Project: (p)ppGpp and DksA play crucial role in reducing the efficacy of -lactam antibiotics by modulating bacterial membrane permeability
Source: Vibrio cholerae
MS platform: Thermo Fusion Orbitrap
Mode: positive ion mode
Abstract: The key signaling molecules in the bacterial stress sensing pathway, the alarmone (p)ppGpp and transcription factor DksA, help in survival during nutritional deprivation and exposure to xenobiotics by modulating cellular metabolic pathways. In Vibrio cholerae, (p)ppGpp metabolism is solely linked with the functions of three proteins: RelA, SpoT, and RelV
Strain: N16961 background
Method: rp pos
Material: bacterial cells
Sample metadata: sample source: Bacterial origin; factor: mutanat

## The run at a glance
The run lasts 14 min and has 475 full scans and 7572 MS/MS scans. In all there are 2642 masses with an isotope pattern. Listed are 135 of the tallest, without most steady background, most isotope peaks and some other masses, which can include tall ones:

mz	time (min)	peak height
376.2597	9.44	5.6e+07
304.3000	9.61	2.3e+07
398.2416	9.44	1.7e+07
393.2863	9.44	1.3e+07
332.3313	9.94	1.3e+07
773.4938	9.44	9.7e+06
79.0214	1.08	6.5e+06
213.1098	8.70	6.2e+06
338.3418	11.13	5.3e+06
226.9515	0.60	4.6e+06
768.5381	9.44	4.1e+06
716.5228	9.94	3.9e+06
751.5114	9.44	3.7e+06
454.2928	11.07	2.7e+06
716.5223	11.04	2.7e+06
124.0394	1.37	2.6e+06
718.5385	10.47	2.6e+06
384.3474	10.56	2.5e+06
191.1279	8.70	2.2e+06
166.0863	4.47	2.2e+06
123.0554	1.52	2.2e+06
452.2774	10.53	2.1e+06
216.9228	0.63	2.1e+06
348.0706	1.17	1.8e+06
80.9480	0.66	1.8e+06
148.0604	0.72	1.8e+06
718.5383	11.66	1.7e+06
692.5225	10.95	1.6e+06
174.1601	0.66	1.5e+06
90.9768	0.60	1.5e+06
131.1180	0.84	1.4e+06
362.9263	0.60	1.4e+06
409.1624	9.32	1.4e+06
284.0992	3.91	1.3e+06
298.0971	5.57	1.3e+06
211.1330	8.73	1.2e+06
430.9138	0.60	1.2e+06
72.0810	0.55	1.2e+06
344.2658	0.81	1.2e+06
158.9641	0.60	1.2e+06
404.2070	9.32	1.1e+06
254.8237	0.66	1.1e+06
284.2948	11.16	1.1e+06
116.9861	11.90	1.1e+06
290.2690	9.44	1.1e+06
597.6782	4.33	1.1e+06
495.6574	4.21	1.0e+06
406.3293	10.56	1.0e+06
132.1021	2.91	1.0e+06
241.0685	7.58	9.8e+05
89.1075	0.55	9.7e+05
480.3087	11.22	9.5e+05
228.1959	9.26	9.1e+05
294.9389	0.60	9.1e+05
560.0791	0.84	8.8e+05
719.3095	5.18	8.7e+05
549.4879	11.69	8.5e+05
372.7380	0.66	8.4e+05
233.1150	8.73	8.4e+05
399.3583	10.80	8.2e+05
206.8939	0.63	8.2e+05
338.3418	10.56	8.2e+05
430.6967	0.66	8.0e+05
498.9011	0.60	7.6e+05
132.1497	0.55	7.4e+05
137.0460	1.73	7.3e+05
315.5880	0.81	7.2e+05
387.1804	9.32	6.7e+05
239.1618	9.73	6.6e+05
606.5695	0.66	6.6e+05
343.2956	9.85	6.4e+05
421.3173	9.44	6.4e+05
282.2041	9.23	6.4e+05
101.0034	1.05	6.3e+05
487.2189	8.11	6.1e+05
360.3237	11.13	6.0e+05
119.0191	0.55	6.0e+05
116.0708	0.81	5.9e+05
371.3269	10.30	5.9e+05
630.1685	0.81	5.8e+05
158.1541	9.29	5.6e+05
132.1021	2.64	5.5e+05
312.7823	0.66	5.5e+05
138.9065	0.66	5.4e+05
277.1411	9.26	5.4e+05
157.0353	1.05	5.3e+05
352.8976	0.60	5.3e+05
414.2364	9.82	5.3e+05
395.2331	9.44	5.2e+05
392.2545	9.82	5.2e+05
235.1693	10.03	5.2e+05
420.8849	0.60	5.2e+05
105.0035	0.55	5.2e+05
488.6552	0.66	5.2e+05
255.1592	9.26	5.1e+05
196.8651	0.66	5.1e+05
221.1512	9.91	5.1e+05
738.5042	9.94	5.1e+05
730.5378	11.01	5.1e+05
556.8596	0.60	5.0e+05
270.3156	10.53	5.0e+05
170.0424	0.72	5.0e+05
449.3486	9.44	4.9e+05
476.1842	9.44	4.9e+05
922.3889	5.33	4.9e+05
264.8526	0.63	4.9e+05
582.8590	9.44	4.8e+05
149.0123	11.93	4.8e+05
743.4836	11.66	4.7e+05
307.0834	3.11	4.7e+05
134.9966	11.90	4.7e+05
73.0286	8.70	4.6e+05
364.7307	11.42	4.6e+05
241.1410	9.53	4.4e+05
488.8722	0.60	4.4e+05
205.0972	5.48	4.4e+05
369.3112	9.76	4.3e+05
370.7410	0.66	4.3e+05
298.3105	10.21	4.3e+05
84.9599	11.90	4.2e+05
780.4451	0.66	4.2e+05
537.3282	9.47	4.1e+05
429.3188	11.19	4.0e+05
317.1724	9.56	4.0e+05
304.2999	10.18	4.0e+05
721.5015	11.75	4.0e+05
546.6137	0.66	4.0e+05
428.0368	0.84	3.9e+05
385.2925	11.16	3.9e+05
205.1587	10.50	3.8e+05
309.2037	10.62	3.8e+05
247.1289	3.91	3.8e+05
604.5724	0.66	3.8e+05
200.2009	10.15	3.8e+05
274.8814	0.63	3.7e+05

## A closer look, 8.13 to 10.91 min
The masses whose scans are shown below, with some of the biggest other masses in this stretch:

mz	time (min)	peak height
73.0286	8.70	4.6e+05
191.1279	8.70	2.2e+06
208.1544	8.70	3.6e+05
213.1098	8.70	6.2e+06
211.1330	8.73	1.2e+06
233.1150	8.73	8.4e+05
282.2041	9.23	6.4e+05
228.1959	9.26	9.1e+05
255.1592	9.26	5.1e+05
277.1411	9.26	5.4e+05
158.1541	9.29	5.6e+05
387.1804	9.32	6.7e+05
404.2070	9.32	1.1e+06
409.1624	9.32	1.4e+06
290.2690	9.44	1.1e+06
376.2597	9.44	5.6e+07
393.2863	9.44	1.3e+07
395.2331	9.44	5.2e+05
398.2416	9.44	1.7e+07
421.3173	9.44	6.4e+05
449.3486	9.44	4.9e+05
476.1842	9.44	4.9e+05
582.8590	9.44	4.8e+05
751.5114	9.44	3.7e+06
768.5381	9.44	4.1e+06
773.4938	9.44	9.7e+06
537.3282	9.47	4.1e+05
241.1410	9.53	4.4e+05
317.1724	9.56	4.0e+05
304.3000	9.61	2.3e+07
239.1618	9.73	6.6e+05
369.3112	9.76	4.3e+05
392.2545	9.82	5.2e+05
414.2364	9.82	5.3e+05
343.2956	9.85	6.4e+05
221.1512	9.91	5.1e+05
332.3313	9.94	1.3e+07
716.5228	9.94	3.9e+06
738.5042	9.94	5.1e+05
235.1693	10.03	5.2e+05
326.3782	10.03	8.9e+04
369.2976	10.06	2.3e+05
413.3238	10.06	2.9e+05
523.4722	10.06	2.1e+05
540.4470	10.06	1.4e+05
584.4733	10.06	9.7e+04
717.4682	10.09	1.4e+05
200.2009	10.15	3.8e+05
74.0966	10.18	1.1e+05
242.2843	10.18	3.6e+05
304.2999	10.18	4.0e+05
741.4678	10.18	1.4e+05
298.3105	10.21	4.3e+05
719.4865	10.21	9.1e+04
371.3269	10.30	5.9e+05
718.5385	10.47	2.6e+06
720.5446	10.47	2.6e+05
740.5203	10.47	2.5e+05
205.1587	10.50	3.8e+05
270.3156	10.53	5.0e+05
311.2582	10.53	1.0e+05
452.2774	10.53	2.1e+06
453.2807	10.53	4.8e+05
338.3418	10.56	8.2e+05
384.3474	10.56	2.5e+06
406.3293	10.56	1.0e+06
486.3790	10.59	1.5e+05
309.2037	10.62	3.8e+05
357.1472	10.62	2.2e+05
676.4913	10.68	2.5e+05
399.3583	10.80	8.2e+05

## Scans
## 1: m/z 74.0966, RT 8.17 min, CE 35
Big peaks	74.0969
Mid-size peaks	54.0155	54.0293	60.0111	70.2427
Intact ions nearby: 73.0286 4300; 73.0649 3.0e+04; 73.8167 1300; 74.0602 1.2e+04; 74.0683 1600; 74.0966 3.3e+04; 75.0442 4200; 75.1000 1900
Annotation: Ion formula probably C4H12N+.

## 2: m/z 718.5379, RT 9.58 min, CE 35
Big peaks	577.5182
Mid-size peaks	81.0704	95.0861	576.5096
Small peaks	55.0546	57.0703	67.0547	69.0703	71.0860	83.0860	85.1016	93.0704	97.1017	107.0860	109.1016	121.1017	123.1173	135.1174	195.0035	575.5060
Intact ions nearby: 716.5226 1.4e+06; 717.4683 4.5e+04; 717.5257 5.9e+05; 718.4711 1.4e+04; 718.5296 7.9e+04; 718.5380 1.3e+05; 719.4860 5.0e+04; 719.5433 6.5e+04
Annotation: Lipid: PE 34:1 (C39H76NO8P, [M+H]+).
Peak assignments: 575.5060 = C37H67O4+; 135.1174 = C10H15+; 121.1017 = C9H13+; 109.1016 = C8H13+; 97.1017 = C7H13+; 95.0861 = C7H11+; 83.0860 = C6H11+; 81.0704 = C6H9+; 71.0860 = C5H11+; 69.0703 = C5H9+; 67.0547 = C5H7+; 57.0703 = C4H9+

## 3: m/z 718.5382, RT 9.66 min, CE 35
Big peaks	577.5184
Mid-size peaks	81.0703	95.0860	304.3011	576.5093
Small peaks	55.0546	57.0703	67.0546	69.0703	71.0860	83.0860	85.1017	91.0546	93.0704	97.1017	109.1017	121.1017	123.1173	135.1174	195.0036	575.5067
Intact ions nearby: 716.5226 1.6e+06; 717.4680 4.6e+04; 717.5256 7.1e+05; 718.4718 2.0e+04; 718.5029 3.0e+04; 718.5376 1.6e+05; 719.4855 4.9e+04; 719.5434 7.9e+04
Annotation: phosphatidylethanolamine; PE 34:1; C39H76NO8P; [M+H]+.
Peak assignments: 575.5067 = C37H67O4+; 304.3011 = C21H38N+; 121.1017 = C9H13+; 109.1017 = C8H13+; 97.1017 = C7H13+; 95.0860 = C7H11+; 83.0860 = C6H11+; 81.0703 = C6H9+; 71.0860 = C5H11+; 69.0703 = C5H9+; 67.0546 = C5H7+; 57.0703 = C4H9+

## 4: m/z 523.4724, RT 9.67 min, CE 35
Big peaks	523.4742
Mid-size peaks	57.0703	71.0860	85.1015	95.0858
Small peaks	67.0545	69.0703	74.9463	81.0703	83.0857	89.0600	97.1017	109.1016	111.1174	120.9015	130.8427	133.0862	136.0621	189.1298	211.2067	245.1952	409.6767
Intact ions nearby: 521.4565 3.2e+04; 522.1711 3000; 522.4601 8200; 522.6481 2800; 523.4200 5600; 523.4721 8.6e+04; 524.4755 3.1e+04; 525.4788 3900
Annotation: C33H63O4+; most likely C33H64O5 as [M+H-H2O]+. No structure assigned. Class: Glycerolipids.
Peak assignments: 523.4742 = C33H63O4+ (precursor); 211.2067 = C14H27O+; 111.1174 = C8H15+; 109.1016 = C8H13+; 97.1017 = C7H13+; 95.0858 = C7H11+; 85.1015 = C6H13+; 83.0857 = C6H11+; 81.0703 = C6H9+; 71.0860 = C5H11+; 69.0703 = C5H9+; 67.0545 = C5H7+; 57.0703 = C4H9+

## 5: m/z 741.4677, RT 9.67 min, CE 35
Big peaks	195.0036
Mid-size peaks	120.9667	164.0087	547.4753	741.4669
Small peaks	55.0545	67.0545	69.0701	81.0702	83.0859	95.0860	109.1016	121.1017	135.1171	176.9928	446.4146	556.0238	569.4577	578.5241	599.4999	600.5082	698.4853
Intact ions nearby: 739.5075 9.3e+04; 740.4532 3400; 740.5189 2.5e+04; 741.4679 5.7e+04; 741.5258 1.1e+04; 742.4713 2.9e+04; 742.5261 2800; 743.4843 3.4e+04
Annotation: C38H71NaO10P+; most likely C38H71O10P as [M+Na]+. No structure assigned. Class: Glycerophospholipids.
Peak assignments: 741.4669 = C38H71NaO10P+ (precursor); 547.4753 = C35H63O4+ (loss of C3H8NaO6P); 195.0036 = C3H9NaO6P+; 176.9928 = C3H7NaO5P+; 164.0087 = C6H5NaO4+•; 95.0860 = C7H11+; 81.0702 = C6H9+; 69.0701 = C5H9+

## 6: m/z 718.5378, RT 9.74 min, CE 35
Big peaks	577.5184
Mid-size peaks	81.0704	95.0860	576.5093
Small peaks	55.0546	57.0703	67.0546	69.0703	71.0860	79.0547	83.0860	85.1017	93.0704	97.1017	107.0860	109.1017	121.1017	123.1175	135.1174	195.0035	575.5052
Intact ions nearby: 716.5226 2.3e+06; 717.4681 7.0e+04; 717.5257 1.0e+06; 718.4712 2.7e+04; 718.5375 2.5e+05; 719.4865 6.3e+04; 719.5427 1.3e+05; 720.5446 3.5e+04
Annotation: PE 34:1, C39H76NO8P, [M+H]+; phosphatidylethanolamine by its class-specific fragments.
Peak assignments: 575.5052 = C37H67O4+; 121.1017 = C9H13+; 109.1017 = C8H13+; 97.1017 = C7H13+; 95.0860 = C7H11+; 83.0860 = C6H11+; 81.0704 = C6H9+; 71.0860 = C5H11+; 69.0703 = C5H9+; 67.0546 = C5H7+

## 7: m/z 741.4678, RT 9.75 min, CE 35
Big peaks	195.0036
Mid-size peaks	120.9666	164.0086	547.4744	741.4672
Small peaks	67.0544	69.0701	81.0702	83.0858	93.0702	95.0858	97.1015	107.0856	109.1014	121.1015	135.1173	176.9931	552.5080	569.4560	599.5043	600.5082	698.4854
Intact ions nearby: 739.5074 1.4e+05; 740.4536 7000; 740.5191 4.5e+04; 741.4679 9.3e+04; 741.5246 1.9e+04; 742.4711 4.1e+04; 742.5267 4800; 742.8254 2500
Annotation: C38H71NaO10P+; most likely C38H71O10P as [M+Na]+. No structure assigned. Class: Glycerophospholipids.
Peak assignments: 741.4672 = C38H71NaO10P+ (precursor); 547.4744 = C35H63O4+ (loss of C3H8NaO6P); 195.0036 = C3H9NaO6P+; 176.9931 = C3H7NaO5P+; 164.0086 = C6H5NaO4+•; 95.0858 = C7H11+; 83.0858 = C6H11+; 81.0702 = C6H9+; 69.0701 = C5H9+; 67.0544 = C5H7+

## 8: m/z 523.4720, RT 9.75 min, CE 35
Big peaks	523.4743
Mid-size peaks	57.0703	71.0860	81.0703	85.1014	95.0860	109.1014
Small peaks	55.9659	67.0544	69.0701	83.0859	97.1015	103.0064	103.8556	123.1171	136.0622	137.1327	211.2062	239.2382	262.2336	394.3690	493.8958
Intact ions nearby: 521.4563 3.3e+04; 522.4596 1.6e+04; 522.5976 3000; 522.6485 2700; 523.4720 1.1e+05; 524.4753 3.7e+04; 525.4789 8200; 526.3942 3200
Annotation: C33H63O4+; most likely C33H64O5 as [M+H-H2O]+. No structure assigned.
Peak assignments: 523.4743 = C33H63O4+ (precursor); 239.2382 = C16H31O+; 211.2062 = C14H27O+; 137.1327 = C10H17+; 123.1171 = C9H15+; 109.1014 = C8H13+; 97.1015 = C7H13+; 95.0860 = C7H11+; 85.1014 = C6H13+; 83.0859 = C6H11+; 81.0703 = C6H9+; 71.0860 = C5H11+; 69.0701 = C5H9+; 67.0544 = C5H7+; 57.0703 = C4H9+

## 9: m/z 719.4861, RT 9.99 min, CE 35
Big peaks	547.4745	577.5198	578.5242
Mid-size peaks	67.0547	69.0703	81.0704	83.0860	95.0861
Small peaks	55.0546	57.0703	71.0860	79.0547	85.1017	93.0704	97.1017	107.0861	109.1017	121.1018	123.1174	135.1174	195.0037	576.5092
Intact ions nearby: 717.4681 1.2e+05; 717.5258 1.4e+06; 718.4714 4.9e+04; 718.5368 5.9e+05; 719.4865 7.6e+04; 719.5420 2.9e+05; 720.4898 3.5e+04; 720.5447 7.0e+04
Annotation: This mass peaks at the same time as that of scan 5, and together they fit one molecule, C38H71O10P, as [M+Na]+ there and [M+H]+ here. The ion is then C38H72O10P+.

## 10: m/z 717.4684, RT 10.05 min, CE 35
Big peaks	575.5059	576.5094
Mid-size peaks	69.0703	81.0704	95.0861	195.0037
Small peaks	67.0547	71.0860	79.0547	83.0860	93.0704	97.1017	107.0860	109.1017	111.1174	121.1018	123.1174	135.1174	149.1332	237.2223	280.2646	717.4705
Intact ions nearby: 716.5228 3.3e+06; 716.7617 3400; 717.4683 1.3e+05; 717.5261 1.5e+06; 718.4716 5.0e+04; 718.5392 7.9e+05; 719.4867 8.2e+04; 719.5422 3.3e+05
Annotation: Ion formula probably C36H71NaO10P+. The spectrum may be mixed.

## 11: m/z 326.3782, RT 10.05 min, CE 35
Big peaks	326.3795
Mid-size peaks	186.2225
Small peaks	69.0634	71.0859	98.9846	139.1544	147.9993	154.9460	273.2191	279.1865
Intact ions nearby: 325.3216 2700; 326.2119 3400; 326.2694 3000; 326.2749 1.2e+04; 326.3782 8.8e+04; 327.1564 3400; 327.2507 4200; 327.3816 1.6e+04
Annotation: Tentatively Didecyl-dimethylammonium, CCCCCCCCCC[N+](C)(C)CCCCCCCCCC or a related isomer (C22H48N, [M]+).

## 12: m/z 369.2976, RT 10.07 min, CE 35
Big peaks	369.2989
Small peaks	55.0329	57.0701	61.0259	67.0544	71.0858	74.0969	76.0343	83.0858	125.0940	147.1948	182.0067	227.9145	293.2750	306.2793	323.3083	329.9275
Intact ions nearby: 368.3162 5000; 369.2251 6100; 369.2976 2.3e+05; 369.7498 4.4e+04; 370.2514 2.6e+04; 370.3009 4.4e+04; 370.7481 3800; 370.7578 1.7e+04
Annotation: The ion is C20H42NaO4+. Another ion of the same compound would help confirm this.

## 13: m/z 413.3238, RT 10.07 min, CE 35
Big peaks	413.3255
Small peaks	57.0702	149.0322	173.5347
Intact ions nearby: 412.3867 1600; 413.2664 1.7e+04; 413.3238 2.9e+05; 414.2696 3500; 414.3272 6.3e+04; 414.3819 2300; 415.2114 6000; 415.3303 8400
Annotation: The ion is C22H46NaO5+. Another ion of the same compound would help confirm this.

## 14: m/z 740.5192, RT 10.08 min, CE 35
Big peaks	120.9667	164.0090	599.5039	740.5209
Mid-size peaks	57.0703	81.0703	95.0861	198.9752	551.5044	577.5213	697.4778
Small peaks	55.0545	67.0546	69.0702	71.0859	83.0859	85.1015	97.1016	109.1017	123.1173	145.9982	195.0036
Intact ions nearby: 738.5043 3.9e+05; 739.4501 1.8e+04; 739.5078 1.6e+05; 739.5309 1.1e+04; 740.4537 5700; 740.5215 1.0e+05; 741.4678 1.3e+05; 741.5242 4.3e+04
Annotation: This mass peaks at the same time as that of scan 2, and the two masses fit one molecule, C39H76NO8P, as [M+H]+ there and [M+Na]+ here. That would make the ion C39H76NNaO8P+.
Peak assignments: 740.5209 = C39H76NNaO8P+ (precursor); 599.5039 = C37H68NaO4+ (loss of C2H8NO4P); 195.0036 = C3H9NaO6P+; 164.0090 = C2H8NNaO4P+; 145.9982 = C2H6NNaO3P+; 109.1017 = C8H13+; 97.1016 = C7H13+; 95.0861 = C7H11+; 85.1015 = C6H13+; 83.0859 = C6H11+; 81.0703 = C6H9+; 71.0859 = C5H11+; 69.0702 = C5H9+; 67.0546 = C5H7+; 57.0703 = C4H9+; 55.0545 = C4H7+

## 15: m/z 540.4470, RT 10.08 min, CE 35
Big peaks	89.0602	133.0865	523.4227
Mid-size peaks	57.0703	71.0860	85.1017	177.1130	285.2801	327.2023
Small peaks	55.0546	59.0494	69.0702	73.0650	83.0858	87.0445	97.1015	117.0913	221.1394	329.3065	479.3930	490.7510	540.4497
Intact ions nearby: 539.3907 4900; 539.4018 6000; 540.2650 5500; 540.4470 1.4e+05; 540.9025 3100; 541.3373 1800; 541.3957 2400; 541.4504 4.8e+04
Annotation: Tentatively CCCCCCCCCCCCCCOCCOCCOCCOCCOCCOCCOCCO or a related isomer (C28H58O8, [M+NH4]+).
Peak assignments: 540.4497 = C28H62NO8+ (precursor); 523.4227 = C28H59O8+ (loss of NH3); 327.2023 = C14H31O8+; 285.2801 = C18H37O2+; 117.0913 = C6H13O2+; 97.1015 = C7H13+; 87.0445 = C4H7O2+; 85.1017 = C6H13+; 83.0858 = C6H11+; 73.0650 = C4H9O+; 71.0860 = C5H11+; 57.0703 = C4H9+

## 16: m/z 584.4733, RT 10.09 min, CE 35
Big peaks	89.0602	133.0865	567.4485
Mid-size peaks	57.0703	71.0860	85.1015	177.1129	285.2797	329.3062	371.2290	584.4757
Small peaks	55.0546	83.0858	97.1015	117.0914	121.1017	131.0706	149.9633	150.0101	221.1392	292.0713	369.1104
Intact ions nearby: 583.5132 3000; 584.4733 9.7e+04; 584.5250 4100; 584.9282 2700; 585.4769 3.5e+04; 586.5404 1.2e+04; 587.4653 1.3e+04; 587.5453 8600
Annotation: Tentatively CCCCCCCCCCCCCCOCCOCCOCCOCCOCCOCCOCCOCCO or a related isomer (C30H62O9, [M+NH4]+). Class: Organooxygen compounds.
Peak assignments: 584.4757 = C30H66NO9+ (precursor); 567.4485 = C30H63O9+ (loss of NH3); 371.2290 = C16H35O9+; 285.2797 = C18H37O2+; 221.1392 = C10H21O5+; 177.1129 = C8H17O4+; 133.0865 = C6H13O3+; 131.0706 = C6H11O3+; 117.0914 = C6H13O2+; 97.1015 = C7H13+; 89.0602 = C4H9O2+; 85.1015 = C6H13+; 83.0858 = C6H11+; 71.0860 = C5H11+; 57.0703 = C4H9+; 55.0546 = C4H7+

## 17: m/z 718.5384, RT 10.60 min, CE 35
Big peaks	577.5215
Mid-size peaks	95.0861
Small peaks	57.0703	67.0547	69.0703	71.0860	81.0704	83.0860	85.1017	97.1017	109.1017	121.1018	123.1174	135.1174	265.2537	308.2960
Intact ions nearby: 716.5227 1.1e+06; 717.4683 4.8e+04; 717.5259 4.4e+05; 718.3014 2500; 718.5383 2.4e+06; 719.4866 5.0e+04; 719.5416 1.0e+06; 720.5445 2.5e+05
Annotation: Fragments are those of a phosphatidylethanolamine. Mass fits PE 34:1, C39H76NO8P, as [M+H]+.
Peak assignments: 577.5215 = C37H69O4+ (loss of C2H8NO4P); 109.1017 = C8H13+; 97.1017 = C7H13+; 95.0861 = C7H11+; 85.1017 = C6H13+; 83.0860 = C6H11+; 81.0704 = C6H9+; 71.0860 = C5H11+; 69.0703 = C5H9+; 67.0547 = C5H7+

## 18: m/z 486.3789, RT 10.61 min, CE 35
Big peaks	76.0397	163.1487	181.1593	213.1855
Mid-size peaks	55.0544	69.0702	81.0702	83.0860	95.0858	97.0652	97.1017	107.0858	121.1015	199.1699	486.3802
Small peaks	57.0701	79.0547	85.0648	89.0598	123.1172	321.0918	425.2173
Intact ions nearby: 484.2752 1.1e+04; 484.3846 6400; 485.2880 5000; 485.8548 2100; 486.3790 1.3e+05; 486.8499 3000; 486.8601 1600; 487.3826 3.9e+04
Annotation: Formula only (level 4): ion C27H52NO6+; adduct uncertain.
Peak assignments: 486.3802 = C27H52NO6+ (precursor); 213.1855 = C13H25O2+; 199.1699 = C12H23O2+; 181.1593 = C12H21O+; 163.1487 = C12H19+; 123.1172 = C9H15+; 121.1015 = C9H13+; 107.0858 = C8H11+; 97.1017 = C7H13+; 97.0652 = C6H9O+; 95.0858 = C7H11+; 85.0648 = C5H9O+; 83.0860 = C6H11+; 81.0702 = C6H9+; 79.0547 = C6H7+; 76.0397 = C2H6NO2+; 69.0702 = C5H9+; 57.0701 = C4H9+; 55.0544 = C4H7+

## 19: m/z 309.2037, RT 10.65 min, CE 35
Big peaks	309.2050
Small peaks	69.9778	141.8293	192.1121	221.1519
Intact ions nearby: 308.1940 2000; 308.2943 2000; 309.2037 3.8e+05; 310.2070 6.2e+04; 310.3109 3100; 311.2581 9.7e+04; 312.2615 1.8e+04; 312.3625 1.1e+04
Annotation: The ion is C16H30NaO4+.
Peak assignments: 309.2050 = C16H30NaO4+ (precursor); 221.1519 = C12H22NaO2+ (loss of C4H8O2)

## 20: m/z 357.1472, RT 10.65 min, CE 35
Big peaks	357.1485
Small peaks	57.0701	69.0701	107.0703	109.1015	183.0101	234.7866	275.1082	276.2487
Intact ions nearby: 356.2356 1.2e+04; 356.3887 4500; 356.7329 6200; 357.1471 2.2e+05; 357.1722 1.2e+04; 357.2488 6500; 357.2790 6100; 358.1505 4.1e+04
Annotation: The ion is C24H21O3+. Possibly formed in the source.
Peak assignments: 357.1485 = C24H21O3+ (precursor); 275.1082 = C19H15O2+ (loss of C5H6O); 109.1015 = C8H13+; 107.0703 = C4H11O3+; 69.0701 = C5H9+; 57.0701 = C4H9+

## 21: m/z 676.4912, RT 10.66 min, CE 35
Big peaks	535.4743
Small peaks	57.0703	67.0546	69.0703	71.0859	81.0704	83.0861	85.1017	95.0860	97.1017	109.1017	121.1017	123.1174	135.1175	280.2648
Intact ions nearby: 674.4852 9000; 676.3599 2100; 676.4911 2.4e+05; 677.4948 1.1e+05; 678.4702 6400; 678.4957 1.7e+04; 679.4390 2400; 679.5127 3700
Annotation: Lipid: PE 31:1 (C36H70NO8P, [M+H]+).
Peak assignments: 535.4743 = C34H63O4+ (loss of C2H8NO4P); 109.1017 = C8H13+; 95.0860 = C7H11+; 83.0861 = C6H11+; 81.0704 = C6H9+; 71.0859 = C5H11+; 69.0703 = C5H9+; 67.0546 = C5H7+; 57.0703 = C4H9+

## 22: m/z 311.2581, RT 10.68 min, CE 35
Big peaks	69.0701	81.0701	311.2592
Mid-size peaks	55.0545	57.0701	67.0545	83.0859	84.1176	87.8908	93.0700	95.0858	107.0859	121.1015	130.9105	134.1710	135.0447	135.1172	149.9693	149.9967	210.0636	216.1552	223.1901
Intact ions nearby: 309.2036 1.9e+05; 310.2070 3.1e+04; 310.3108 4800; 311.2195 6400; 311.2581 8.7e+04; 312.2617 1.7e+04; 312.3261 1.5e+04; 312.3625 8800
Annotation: The ion is C19H35O3+. Possibly formed in the source.
Peak assignments: 311.2592 = C19H35O3+ (precursor); 135.1172 = C10H15+ (loss of C9H20O3); 121.1015 = C9H13+ (loss of C10H22O3); 107.0859 = C8H11+; 95.0858 = C7H11+; 93.0700 = C7H9+; 83.0859 = C6H11+; 81.0701 = C6H9+; 69.0701 = C5H9+; 67.0545 = C5H7+; 57.0701 = C4H9+; 55.0545 = C4H7+

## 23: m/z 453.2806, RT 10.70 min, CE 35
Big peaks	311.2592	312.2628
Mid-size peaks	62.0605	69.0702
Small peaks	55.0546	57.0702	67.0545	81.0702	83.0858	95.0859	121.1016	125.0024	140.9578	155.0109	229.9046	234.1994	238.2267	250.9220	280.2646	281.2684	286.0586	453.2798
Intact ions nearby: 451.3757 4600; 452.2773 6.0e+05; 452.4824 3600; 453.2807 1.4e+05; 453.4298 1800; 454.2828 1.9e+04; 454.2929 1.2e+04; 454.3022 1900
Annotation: The ion is C21H43NO7P+. The selected precursor is its M+1 isotope peak.

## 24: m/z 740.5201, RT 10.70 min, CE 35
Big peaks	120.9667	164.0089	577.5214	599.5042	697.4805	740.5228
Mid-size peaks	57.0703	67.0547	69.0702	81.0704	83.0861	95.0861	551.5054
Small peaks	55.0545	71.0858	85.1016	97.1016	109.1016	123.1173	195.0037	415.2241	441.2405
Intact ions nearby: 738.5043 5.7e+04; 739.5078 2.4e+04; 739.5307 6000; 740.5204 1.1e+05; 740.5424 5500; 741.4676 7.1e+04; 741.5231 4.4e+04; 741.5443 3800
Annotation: This mass peaks at the same time as that of scan 2, and the two masses fit one molecule, C39H76NO8P, as [M+H]+ there and [M+Na]+ here. The ion is then C39H76NNaO8P+.
Peak assignments: 740.5228 = C39H76NNaO8P+ (precursor); 697.4805 = C37H71NaO8P+ (loss of C2H5N); 599.5042 = C37H68NaO4+ (loss of C2H8NO4P); 577.5214 = C37H69O4+ (loss of C2H7NNaO4P); 441.2405 = C21H39NaO6P+; 415.2241 = C19H37NaO6P+; 195.0037 = C3H9NaO6P+; 164.0089 = C2H8NNaO4P+; 123.1173 = C9H15+; 109.1016 = C8H13+; 97.1016 = C7H13+; 95.0861 = C7H11+; 85.1016 = C6H13+; 83.0861 = C6H11+; 81.0704 = C6H9+; 71.0858 = C5H11+; 69.0702 = C5H9+; 67.0547 = C5H7+; 57.0703 = C4H9+; 55.0545 = C4H7+

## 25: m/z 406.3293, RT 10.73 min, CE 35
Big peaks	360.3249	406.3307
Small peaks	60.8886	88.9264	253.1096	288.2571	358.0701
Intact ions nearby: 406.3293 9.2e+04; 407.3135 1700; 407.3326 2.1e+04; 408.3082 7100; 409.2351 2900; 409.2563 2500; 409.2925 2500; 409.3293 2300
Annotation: Ion formula probably C23H45NNaO3+.
Peak assignments: 406.3307 = C23H45NNaO3+ (precursor); 360.3249 = C22H43NNaO+ (loss of CH2O2)

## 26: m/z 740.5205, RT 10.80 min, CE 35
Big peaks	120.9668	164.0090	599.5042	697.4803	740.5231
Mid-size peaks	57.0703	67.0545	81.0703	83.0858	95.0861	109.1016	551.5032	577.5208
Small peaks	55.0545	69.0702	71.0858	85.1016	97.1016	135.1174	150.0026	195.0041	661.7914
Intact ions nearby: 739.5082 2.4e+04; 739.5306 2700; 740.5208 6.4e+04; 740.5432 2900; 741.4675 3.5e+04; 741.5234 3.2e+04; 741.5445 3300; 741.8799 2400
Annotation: This mass peaks at the same time as that of scan 2, and together they fit one molecule, C39H76NO8P, as [M+H]+ there and [M+Na]+ here. So this ion is probably C39H76NNaO8P+.
Peak assignments: 740.5231 = C39H76NNaO8P+ (precursor); 697.4803 = C37H71NaO8P+ (loss of C2H5N); 599.5042 = C37H68NaO4+ (loss of C2H8NO4P); 551.5032 = C33H68NaO4+ (loss of C6H8NO4P); 195.0041 = C3H9NaO6P+; 164.0090 = C2H8NNaO4P+; 109.1016 = C8H13+; 97.1016 = C7H13+; 95.0861 = C7H11+; 85.1016 = C6H13+; 83.0858 = C6H11+; 81.0703 = C6H9+; 71.0858 = C5H11+; 69.0702 = C5H9+; 67.0545 = C5H7+; 57.0703 = C4H9+; 55.0545 = C4H7+

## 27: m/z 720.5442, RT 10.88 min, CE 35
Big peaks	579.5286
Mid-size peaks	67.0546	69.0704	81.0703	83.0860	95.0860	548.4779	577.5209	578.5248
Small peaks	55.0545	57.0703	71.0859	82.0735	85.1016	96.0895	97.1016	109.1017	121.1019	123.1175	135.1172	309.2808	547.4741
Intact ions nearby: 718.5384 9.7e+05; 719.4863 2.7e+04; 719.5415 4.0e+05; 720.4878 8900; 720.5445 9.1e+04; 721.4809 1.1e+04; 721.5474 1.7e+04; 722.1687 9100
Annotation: Neutral losses: C2H8NO4P to 579.5286. Low-mass fragments fit 109.1017 C8H13+, 97.1016 C7H13+, 95.0860 C7H11+, 83.0860 C6H11+, 81.0703 C6H9+, 71.0859 C5H11+, 69.0704 C5H9+, 67.0546 C5H7+, 57.0703 C4H9+.

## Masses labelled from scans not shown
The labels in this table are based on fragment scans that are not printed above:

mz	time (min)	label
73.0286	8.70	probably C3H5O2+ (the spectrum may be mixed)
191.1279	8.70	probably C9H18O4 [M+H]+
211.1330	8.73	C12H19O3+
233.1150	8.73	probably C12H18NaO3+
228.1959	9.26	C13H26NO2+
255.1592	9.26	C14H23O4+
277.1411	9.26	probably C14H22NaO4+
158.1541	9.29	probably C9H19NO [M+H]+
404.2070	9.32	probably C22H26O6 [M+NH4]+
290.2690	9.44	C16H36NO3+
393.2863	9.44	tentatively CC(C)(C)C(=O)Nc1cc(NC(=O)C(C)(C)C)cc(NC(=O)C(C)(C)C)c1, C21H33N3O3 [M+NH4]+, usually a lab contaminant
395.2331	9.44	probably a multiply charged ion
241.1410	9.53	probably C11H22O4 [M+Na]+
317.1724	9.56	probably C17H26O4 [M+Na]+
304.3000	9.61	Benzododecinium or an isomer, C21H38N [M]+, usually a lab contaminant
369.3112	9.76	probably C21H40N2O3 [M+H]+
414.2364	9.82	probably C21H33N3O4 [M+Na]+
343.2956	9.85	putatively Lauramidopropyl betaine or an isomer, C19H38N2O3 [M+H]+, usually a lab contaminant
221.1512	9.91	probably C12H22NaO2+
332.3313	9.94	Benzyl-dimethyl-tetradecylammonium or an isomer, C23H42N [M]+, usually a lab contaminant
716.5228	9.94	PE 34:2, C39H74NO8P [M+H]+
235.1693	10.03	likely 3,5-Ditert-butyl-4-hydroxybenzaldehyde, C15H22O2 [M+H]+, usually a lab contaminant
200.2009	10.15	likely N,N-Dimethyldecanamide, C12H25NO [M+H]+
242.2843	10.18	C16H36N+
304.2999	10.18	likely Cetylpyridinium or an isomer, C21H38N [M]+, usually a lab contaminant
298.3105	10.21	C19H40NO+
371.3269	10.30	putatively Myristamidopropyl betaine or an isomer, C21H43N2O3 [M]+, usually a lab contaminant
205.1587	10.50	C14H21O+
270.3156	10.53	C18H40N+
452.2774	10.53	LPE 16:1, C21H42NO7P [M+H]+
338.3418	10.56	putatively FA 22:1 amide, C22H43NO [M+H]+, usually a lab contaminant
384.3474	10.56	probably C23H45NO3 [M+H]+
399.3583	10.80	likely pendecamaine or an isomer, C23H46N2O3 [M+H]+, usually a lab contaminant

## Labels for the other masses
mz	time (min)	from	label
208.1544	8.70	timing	probably [M+NH4]+ of the molecule that gives 191.1279 (C9H18O4)
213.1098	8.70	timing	probably [M+Na]+ of the molecule that gives 191.1279 (C9H18O4)
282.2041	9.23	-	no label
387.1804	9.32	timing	probably [M+H]+ of the molecule that gives 404.2070 (C22H26O6)
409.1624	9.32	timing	probably [M+Na]+ of the molecule that gives 404.2070 (C22H26O6)
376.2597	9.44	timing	probably [M+H]+ of the molecule that gives 393.2863 (C21H33N3O3), usually a lab contaminant
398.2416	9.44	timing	probably [M+Na]+ of the molecule that gives 393.2863 (C21H33N3O3), usually a lab contaminant
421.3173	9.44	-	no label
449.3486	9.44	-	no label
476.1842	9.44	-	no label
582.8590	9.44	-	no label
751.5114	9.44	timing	probably [2M+H]+ of the molecule that gives 393.2863 (C21H33N3O3), usually a lab contaminant
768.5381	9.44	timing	probably [2M+NH4]+ of the molecule that gives 393.2863 (C21H33N3O3), usually a lab contaminant
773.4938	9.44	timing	probably [2M+Na]+ of the molecule that gives 393.2863 (C21H33N3O3), usually a lab contaminant
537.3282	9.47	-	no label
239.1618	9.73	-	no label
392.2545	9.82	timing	probably [M+H]+ of the molecule that gives 414.2364 (C21H33N3O4)
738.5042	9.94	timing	probably [M+Na]+ of the molecule that gives 716.5228 (PE 34:2)
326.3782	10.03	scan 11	tentatively Didecyl-dimethylammonium or an isomer, C22H48N [M]+, usually a lab contaminant
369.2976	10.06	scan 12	probably C20H42NaO4+, in a PEG-type series, so probably a contaminant
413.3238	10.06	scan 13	probably C22H46NaO5+, in a PEG-type series, so probably a contaminant
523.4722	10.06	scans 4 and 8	probably C33H64O5 [M+H-H2O]+
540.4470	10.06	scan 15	tentatively CCCCCCCCCCCCCCOCCOCCOCCOCCOCCOCCOCCO or an isomer, C28H58O8 [M+NH4]+, usually a lab contaminant
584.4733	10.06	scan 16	tentatively CCCCCCCCCCCCCCOCCOCCOCCOCCOCCOCCOCCOCCO or an isomer, C30H62O9 [M+NH4]+, usually a lab contaminant
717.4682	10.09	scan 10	tentatively C36H71NaO10P+ (the spectrum may be mixed)
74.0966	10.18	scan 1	tentatively C4H12N+
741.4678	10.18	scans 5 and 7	probably C38H71O10P [M+Na]+
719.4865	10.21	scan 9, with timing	probably [M+H]+ of the molecule that gives 741.4678 (C38H71O10P)
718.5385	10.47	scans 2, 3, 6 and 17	PE 34:1, C39H76NO8P [M+H]+
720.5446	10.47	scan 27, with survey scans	probably an isotope peak of 718.5385
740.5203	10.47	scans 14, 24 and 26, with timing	probably [M+Na]+ of the molecule that gives 718.5385 (PE 34:1)
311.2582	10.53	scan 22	C19H35O3+
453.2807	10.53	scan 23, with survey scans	probably an isotope peak of 452.2774
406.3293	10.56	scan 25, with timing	probably [M+Na]+ of the molecule that gives 384.3474 (C23H45NO3)
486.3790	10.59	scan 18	C27H52NO6+
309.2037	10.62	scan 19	C16H30NaO4+
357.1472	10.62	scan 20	probably C24H21O3+
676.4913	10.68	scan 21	PE 31:1, C36H70NO8P [M+H]+

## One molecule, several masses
- At 8.70 min, 3 masses probably come from one molecule, C9H18O4: 191.1279 [M+H]+, 213.1098 [M+Na]+ and 208.1544 [M+NH4]+.
- At 9.32 min, 3 masses probably come from one molecule, C22H26O6: 404.2070 [M+NH4]+, 387.1804 [M+H]+ and 409.1624 [M+Na]+.
- At 9.44 min, 6 masses probably come from one molecule, tentatively CC(C)(C)C(=O)Nc1cc(NC(=O)C(C)(C)C)cc(NC(=O)C(C)(C)C)c1 (C21H33N3O3), usually a lab contaminant: 393.2863 [M+NH4]+, 376.2597 [M+H]+, 398.2416 [M+Na]+, 751.5114 [2M+H]+, 773.4938 [2M+Na]+ and 768.5381 [2M+NH4]+.
- At 9.82 min, 2 masses probably come from one molecule, C21H33N3O4: 414.2364 [M+Na]+ and 392.2545 [M+H]+.
- At 9.94 min, 2 masses probably come from one molecule, PE 34:2 (C39H74NO8P): 716.5228 [M+H]+ and 738.5042 [M+Na]+.
- At 10.18 min, 2 masses probably come from one molecule, C38H71O10P: 741.4678 [M+Na]+ and 719.4865 [M+H]+.
- At 10.47 min, 2 masses probably come from one molecule, PE 34:1 (C39H76NO8P): 718.5385 [M+H]+ and 740.5203 [M+Na]+.
- At 10.56 min, 2 masses probably come from one molecule, C23H45NO3: 384.3474 [M+H]+ and 406.3293 [M+Na]+.